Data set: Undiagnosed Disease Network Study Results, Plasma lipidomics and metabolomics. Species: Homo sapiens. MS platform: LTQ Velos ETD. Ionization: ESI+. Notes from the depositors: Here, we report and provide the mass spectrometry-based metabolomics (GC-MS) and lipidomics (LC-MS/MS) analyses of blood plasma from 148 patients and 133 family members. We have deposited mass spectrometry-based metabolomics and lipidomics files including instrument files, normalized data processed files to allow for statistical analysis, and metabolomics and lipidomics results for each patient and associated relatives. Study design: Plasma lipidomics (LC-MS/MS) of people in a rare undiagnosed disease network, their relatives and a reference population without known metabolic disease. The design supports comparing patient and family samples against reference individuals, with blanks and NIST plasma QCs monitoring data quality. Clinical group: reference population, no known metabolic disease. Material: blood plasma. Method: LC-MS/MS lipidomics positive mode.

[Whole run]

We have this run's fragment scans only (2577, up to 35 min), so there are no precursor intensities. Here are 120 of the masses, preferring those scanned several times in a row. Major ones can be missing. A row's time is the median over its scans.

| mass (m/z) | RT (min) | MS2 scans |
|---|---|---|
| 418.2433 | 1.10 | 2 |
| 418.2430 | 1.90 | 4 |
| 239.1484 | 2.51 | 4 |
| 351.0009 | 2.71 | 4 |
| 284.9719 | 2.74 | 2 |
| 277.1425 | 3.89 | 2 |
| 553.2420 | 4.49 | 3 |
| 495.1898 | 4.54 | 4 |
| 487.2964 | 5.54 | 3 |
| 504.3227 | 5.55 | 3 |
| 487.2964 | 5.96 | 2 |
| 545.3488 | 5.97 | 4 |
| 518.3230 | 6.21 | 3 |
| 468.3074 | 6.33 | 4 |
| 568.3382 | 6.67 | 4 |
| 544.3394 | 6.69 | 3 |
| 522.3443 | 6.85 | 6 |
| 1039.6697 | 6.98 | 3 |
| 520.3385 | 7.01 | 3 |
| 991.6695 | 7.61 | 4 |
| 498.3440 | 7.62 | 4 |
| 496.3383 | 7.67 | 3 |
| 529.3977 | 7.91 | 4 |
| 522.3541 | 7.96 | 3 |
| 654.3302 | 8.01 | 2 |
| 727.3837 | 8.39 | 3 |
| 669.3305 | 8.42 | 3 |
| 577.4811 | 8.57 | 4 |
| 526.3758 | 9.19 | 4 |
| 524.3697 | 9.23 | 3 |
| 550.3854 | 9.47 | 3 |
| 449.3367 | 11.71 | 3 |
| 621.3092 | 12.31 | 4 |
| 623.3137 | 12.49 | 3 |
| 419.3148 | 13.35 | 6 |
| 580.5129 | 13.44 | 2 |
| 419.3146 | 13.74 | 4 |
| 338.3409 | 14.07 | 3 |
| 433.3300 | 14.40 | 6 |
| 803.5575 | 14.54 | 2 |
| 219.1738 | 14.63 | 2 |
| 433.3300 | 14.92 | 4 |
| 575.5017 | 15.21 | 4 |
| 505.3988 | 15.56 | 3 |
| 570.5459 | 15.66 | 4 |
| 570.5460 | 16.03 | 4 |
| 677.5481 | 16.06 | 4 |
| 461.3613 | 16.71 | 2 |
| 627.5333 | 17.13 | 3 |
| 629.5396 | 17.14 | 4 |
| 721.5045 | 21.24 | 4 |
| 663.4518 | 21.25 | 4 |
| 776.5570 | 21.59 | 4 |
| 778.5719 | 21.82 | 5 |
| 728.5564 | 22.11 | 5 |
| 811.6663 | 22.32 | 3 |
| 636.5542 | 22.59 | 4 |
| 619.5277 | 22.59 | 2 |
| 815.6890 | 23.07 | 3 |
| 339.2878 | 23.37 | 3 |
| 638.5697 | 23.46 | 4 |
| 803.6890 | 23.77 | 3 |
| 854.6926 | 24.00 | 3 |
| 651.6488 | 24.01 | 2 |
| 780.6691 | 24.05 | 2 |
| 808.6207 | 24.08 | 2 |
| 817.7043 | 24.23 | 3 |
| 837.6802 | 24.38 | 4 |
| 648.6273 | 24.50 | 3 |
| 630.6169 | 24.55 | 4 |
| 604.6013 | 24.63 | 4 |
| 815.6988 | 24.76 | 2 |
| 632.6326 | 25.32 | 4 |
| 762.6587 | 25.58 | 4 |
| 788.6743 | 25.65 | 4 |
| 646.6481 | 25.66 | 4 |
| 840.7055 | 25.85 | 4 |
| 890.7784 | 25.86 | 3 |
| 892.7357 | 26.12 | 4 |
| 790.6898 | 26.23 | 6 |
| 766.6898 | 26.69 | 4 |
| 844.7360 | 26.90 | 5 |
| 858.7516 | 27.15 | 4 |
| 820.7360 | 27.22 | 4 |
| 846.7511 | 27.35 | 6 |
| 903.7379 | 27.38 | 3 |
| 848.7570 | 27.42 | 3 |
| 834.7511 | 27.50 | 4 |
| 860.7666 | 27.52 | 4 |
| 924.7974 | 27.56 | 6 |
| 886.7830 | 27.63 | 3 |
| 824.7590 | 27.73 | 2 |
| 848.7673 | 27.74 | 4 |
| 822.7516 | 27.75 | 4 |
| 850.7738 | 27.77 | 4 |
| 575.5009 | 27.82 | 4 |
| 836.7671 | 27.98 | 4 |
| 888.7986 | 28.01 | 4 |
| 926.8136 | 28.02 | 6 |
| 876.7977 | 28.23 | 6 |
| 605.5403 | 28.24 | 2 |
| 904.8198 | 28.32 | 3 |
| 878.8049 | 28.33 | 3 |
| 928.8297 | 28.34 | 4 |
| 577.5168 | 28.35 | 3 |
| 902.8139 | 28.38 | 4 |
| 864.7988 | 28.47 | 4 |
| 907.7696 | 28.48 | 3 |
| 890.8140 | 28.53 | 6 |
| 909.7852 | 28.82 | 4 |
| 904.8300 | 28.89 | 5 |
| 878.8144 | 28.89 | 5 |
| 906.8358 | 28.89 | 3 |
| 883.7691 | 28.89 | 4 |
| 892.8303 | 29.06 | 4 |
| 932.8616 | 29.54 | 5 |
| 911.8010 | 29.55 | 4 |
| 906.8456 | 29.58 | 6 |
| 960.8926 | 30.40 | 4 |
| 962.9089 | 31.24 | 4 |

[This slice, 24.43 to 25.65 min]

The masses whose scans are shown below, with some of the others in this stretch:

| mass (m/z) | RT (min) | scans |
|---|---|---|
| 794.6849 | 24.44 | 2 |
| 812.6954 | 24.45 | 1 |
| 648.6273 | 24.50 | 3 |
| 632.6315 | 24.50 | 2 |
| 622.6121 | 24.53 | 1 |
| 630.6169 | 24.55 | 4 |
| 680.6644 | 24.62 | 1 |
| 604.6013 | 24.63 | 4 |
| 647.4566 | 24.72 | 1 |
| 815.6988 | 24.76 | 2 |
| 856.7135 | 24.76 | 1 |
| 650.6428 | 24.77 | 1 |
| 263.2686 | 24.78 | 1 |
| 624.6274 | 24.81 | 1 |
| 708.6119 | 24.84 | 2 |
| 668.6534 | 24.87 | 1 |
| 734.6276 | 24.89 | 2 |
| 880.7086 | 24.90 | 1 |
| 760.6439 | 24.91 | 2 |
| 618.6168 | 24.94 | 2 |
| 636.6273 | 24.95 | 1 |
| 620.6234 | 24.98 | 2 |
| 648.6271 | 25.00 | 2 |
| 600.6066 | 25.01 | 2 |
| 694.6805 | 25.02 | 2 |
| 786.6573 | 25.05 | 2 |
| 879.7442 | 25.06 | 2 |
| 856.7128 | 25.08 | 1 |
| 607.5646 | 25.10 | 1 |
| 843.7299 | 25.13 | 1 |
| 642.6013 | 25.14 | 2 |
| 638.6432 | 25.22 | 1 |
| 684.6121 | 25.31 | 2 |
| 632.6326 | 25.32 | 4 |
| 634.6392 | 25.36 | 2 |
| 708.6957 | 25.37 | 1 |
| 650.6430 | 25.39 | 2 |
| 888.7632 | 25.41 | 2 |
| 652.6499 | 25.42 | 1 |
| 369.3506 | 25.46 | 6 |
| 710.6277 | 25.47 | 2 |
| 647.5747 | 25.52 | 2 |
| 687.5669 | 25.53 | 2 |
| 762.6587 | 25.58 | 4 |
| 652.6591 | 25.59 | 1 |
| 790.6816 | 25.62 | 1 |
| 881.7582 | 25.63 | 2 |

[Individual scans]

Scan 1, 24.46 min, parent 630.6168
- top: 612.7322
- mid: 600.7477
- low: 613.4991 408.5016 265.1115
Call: Likely inorganic or metal-containing ion. A better scan would help confirm this.

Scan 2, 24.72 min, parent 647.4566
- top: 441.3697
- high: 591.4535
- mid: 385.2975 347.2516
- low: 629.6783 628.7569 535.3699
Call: Ion formula C42H64O3P+; adduct and structure open. A better scan would help confirm this.

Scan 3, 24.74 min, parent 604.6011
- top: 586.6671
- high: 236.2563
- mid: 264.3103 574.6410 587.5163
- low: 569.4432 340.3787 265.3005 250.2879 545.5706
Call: Best ion formula, uncertain: C40H78NO2+. A better scan would help confirm this. Much of the strong signal is not assigned to this ion.

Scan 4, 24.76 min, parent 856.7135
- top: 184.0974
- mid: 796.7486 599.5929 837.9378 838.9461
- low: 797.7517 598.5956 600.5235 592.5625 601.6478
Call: C50H99NO7P+; most likely C50H98NO7P as [M+H]+. No structure assigned. A better scan would help confirm this.
Peak formulas, by exact mass: 184.0974 C9H14NO3+

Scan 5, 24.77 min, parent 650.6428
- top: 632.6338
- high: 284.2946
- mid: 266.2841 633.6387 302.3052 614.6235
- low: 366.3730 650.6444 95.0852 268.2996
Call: A weak lead: Cer 42:1;O2, C42H83NO3, [M+H]+.
Peak formulas, by exact mass: 650.6444 precursor | 632.6338 C42H82NO2+ (loss of H2O) | 614.6235 C42H80NO+ (loss of 2 H2O) | 302.3052 C18H40NO2+ | 284.2946 C18H38NO+ | 266.2841 C18H36N+

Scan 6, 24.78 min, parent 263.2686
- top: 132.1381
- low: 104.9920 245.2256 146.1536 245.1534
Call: Best ion formula, uncertain: C14H35N2O2+.
Peak formulas, by exact mass: 132.1381 C7H18NO+

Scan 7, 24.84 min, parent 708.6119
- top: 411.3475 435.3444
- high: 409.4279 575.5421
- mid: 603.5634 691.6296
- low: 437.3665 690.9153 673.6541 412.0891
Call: Best ion formula, uncertain: C43H82NO6+.
Peak formulas, by exact mass: 575.5421 C41H69N+• | 435.3444 C27H47O4+ | 411.3475 C25H47O4+

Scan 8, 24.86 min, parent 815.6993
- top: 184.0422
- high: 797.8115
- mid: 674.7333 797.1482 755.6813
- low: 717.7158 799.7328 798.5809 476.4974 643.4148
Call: Ion formula C47H96N2O6P+; adduct and structure open. A better scan would help confirm this.

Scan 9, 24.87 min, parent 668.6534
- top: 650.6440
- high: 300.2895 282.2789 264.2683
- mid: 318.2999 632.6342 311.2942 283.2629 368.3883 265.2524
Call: Probably Cer 42:0;O3, C42H85NO4, as [M+H]+.
Peak formulas, by exact mass: 650.6440 C42H84NO3+ (loss of H2O) | 632.6342 C42H82NO2+ (loss of 2 H2O) | 368.3883 C24H50NO+ | 318.2999 C18H40NO3+ | 311.2942 C20H39O2+ | 300.2895 C18H38NO2+ | 283.2629 C18H35O2+ | 282.2789 C18H36NO+ | 265.2524 C18H33O+ | 264.2683 C18H34N+

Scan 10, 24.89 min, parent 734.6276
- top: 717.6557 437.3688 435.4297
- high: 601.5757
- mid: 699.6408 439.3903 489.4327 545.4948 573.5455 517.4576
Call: Ion formula C45H84NO6+; adduct and structure open. A better scan would help confirm this.

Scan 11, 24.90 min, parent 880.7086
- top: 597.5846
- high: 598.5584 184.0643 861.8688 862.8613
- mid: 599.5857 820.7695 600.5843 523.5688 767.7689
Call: Probably PC O-44:4, C52H98NO7P, as [M+H]+. A better scan would help confirm this.
Peak formulas, by exact mass: 597.5846 C41H75NO+•

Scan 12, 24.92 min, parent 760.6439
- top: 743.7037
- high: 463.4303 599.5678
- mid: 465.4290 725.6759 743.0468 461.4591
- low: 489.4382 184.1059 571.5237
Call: Ion formula C47H86NO6+; adduct and structure open. A better scan would help confirm this. Much of the strong signal is not assigned to this ion.

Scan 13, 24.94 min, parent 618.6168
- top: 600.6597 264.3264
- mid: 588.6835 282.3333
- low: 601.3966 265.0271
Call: Likely inorganic or metal-containing ion.

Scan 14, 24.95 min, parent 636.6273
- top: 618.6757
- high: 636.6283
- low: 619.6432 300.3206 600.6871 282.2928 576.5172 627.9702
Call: Likely inorganic or metal-containing ion.

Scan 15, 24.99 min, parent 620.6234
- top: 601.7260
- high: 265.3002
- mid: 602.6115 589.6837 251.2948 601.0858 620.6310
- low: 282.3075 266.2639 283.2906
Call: Best ion formula, uncertain: C41H80NO2+. What was isolated is the M+2 isotope of that ion.

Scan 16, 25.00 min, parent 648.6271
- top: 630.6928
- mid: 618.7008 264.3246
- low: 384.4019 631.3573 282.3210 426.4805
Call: Ion formula C42H82NO3+; adduct and structure open. A better scan would help confirm this. Much of the strong signal is not assigned to this ion.

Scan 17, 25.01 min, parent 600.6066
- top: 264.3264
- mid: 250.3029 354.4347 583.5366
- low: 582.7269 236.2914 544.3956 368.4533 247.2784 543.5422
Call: Best ion formula, uncertain: C41H78NO+. A better scan would help confirm this. Much of the strong signal is not assigned to this ion.

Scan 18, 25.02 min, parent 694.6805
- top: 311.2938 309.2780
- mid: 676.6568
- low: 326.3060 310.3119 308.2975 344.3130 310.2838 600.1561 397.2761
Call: Candidate ion formulas, none certain: C43H88N3O3+ 0.39. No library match.

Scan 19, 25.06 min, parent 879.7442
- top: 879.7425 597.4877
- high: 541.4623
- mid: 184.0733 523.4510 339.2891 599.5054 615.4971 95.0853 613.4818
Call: By mass alone: 95.0853 C7H11+. No formula scored well. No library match.

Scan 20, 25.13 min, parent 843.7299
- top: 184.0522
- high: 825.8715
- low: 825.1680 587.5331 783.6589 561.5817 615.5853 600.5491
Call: A weak lead: SM 44:1;O2, C49H99N2O6P, [M+H]+. A better scan would help confirm this.

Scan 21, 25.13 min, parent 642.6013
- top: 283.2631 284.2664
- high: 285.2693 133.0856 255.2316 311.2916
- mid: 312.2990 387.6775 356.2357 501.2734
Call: Best ion formula, uncertain: C39H80NO5+. A better scan would help confirm this.

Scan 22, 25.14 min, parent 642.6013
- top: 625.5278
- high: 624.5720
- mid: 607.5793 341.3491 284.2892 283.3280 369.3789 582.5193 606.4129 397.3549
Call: Best ion formula, uncertain: C39H80NO5+. A better scan would help confirm this.

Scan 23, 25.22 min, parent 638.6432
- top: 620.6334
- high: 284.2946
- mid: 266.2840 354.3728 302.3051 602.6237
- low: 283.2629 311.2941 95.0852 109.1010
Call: Probably Cer 41:0;O2, C41H83NO3, as [M+H]+.
Peak formulas, by exact mass: 620.6334 C41H82NO2+ (loss of H2O) | 602.6237 C41H80NO+ (loss of 2 H2O) | 354.3728 C23H48NO+ | 302.3051 C18H40NO2+ | 284.2946 C18H38NO+ | 283.2629 C18H35O2+ | 266.2840 C18H36N+

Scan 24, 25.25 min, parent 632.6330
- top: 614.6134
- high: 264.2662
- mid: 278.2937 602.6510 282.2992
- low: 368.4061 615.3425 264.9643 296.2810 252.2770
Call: Ion formula C42H82NO2+; adduct and structure open. A better scan would help confirm this.

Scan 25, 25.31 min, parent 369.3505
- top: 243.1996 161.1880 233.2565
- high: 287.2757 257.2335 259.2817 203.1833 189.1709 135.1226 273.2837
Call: Ion formula C27H45+; adduct and structure open. A better scan would help confirm this. Much of the strong signal is not assigned to this ion.

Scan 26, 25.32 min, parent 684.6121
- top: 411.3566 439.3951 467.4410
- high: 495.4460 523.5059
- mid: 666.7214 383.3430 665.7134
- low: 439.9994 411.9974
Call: Best ion formula, uncertain: C41H82NO6+.

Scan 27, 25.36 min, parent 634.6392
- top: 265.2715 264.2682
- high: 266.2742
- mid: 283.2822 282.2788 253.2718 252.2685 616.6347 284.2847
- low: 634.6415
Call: Best ion formula, uncertain: C42H82NO2+. What was isolated is the M+2 isotope of that ion.

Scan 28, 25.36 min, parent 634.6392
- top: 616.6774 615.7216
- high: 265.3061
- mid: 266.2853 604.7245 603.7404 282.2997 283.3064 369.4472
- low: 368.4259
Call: Ion formula C42H82NO2+; adduct and structure open. What was isolated is the M+2 isotope of that ion.

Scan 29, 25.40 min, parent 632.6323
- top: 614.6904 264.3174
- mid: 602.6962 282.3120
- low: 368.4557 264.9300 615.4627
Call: Likely inorganic or metal-containing ion.

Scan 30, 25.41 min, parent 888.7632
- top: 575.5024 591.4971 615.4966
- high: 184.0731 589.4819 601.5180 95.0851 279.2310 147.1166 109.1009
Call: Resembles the [M+NH4]+ spectrum of TG 50:3 (m/z 846.7545); the precursor differs by +C2H2O. So [M+NH4]+ of C55H98O7. The scaffold is a hypothesis.
Peak formulas, by exact mass: 615.4966 C39H67O5+ | 601.5180 C39H69O4+ | 591.4971 C37H67O5+ | 589.4819 C37H65O5+ | 575.5024 C37H67O4+ | 279.2310 C18H31O2+ | 147.1166 C11H15+ | 109.1009 C8H13+ | 95.0851 C7H11+

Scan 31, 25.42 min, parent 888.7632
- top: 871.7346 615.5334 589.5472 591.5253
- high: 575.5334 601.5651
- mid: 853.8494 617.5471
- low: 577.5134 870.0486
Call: Ion formula C55H102NO7+; adduct and structure open. A better scan would help confirm this.
Peak formulas, by exact mass: 871.7346 C55H99O7+ (loss of NH3) | 617.5471 C40H73O4+ | 615.5334 C40H71O4+

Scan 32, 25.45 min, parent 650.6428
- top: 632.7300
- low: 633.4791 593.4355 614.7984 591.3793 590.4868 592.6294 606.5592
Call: Ion formula C42H84NO3+; adduct and structure open. A better scan would help confirm this. Much of the strong signal is not assigned to this ion.

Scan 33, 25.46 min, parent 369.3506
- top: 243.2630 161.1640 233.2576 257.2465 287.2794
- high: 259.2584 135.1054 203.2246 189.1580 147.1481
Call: Best ion formula, uncertain: C27H45+. A better scan would help confirm this. Much of the strong signal is not assigned to this ion.

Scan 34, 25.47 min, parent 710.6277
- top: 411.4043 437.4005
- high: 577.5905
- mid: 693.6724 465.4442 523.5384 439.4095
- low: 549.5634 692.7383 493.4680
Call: Ion formula C43H84NO6+; adduct and structure open. A better scan would help confirm this.

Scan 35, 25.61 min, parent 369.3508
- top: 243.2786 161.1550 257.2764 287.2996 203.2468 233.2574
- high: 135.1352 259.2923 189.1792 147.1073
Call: Ion formula C27H45+; adduct and structure open. A better scan would help confirm this.

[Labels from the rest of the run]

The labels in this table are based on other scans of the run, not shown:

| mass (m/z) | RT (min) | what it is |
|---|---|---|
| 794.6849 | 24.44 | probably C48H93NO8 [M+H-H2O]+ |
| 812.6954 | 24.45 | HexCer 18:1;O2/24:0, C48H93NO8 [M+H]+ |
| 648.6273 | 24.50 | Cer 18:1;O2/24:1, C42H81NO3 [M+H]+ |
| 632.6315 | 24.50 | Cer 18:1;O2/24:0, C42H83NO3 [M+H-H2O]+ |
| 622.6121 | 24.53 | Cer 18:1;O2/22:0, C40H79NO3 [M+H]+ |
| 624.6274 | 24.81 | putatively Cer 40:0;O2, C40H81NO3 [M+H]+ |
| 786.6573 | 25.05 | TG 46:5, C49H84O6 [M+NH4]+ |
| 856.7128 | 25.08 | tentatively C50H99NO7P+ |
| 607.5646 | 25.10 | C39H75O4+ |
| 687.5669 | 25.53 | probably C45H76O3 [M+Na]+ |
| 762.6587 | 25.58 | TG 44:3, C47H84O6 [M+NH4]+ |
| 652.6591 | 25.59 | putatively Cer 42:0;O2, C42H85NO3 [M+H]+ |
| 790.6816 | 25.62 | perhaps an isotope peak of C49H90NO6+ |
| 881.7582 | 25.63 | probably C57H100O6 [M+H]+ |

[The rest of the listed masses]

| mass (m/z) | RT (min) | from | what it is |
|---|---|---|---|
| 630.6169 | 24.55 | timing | probably [M+H-H2O]+ of the molecule that gives 648.6273 (Cer 18:1;O2/24:1) |
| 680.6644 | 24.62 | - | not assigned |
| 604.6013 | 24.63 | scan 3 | tentatively C40H78NO2+ (the spectrum may be mixed) |
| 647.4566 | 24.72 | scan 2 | probably C42H64O3P+ |
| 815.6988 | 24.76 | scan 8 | probably C47H96N2O6P+ |
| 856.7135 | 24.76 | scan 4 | probably C50H98NO7P [M+H]+ |
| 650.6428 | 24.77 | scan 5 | tentatively Cer 42:1;O2, C42H83NO3 [M+H]+ |
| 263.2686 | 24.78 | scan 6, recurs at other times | tentatively C14H35N2O2+ (perhaps background, or a peak's tail) |
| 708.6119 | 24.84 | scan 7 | tentatively C43H82NO6+ |
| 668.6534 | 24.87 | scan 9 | likely Cer 42:0;O3, C42H85NO4 [M+H]+ |
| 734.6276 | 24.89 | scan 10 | probably C45H84NO6+ |
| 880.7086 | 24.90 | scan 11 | likely PC O-44:4, C52H98NO7P [M+H]+ |
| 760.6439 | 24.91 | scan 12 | probably C47H86NO6+ (the spectrum may be mixed) |
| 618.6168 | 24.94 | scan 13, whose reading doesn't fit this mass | not assigned |
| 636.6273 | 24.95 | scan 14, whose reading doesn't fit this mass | not assigned |
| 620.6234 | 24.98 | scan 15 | perhaps an isotope peak of C41H80NO2+ |
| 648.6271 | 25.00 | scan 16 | probably C42H82NO3+ (the spectrum may be mixed) |
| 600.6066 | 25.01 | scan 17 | tentatively C41H78NO+ (the spectrum may be mixed) |
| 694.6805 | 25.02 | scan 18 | not assigned |
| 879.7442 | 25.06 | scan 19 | not assigned |
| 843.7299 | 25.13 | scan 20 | tentatively SM 44:1;O2, C49H99N2O6P [M+H]+ |
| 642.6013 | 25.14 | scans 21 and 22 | tentatively C39H80NO5+ |
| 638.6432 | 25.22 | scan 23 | likely Cer 41:0;O2, C41H83NO3 [M+H]+ |
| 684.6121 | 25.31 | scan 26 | tentatively C41H82NO6+ |
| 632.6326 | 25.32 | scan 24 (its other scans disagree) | probably C42H82NO2+ |
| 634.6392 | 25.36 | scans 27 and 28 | perhaps an isotope peak of C42H82NO2+ |
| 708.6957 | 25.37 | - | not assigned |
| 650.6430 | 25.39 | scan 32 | probably C42H84NO3+ (the spectrum may be mixed) |
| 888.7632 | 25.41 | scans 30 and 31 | probably C55H98O7 [M+NH4]+ |
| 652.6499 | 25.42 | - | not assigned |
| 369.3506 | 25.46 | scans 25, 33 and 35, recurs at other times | probably C27H45+ (the spectrum may be mixed) (perhaps background, or a peak's tail) |
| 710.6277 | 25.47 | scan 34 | probably C43H84NO6+ |
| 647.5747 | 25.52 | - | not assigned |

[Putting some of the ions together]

- At 24.50 min, 2 masses probably come from one molecule, Cer 18:1;O2/24:1 (C42H81NO3): 648.6273 [M+H]+ and 630.6169 [M+H-H2O]+.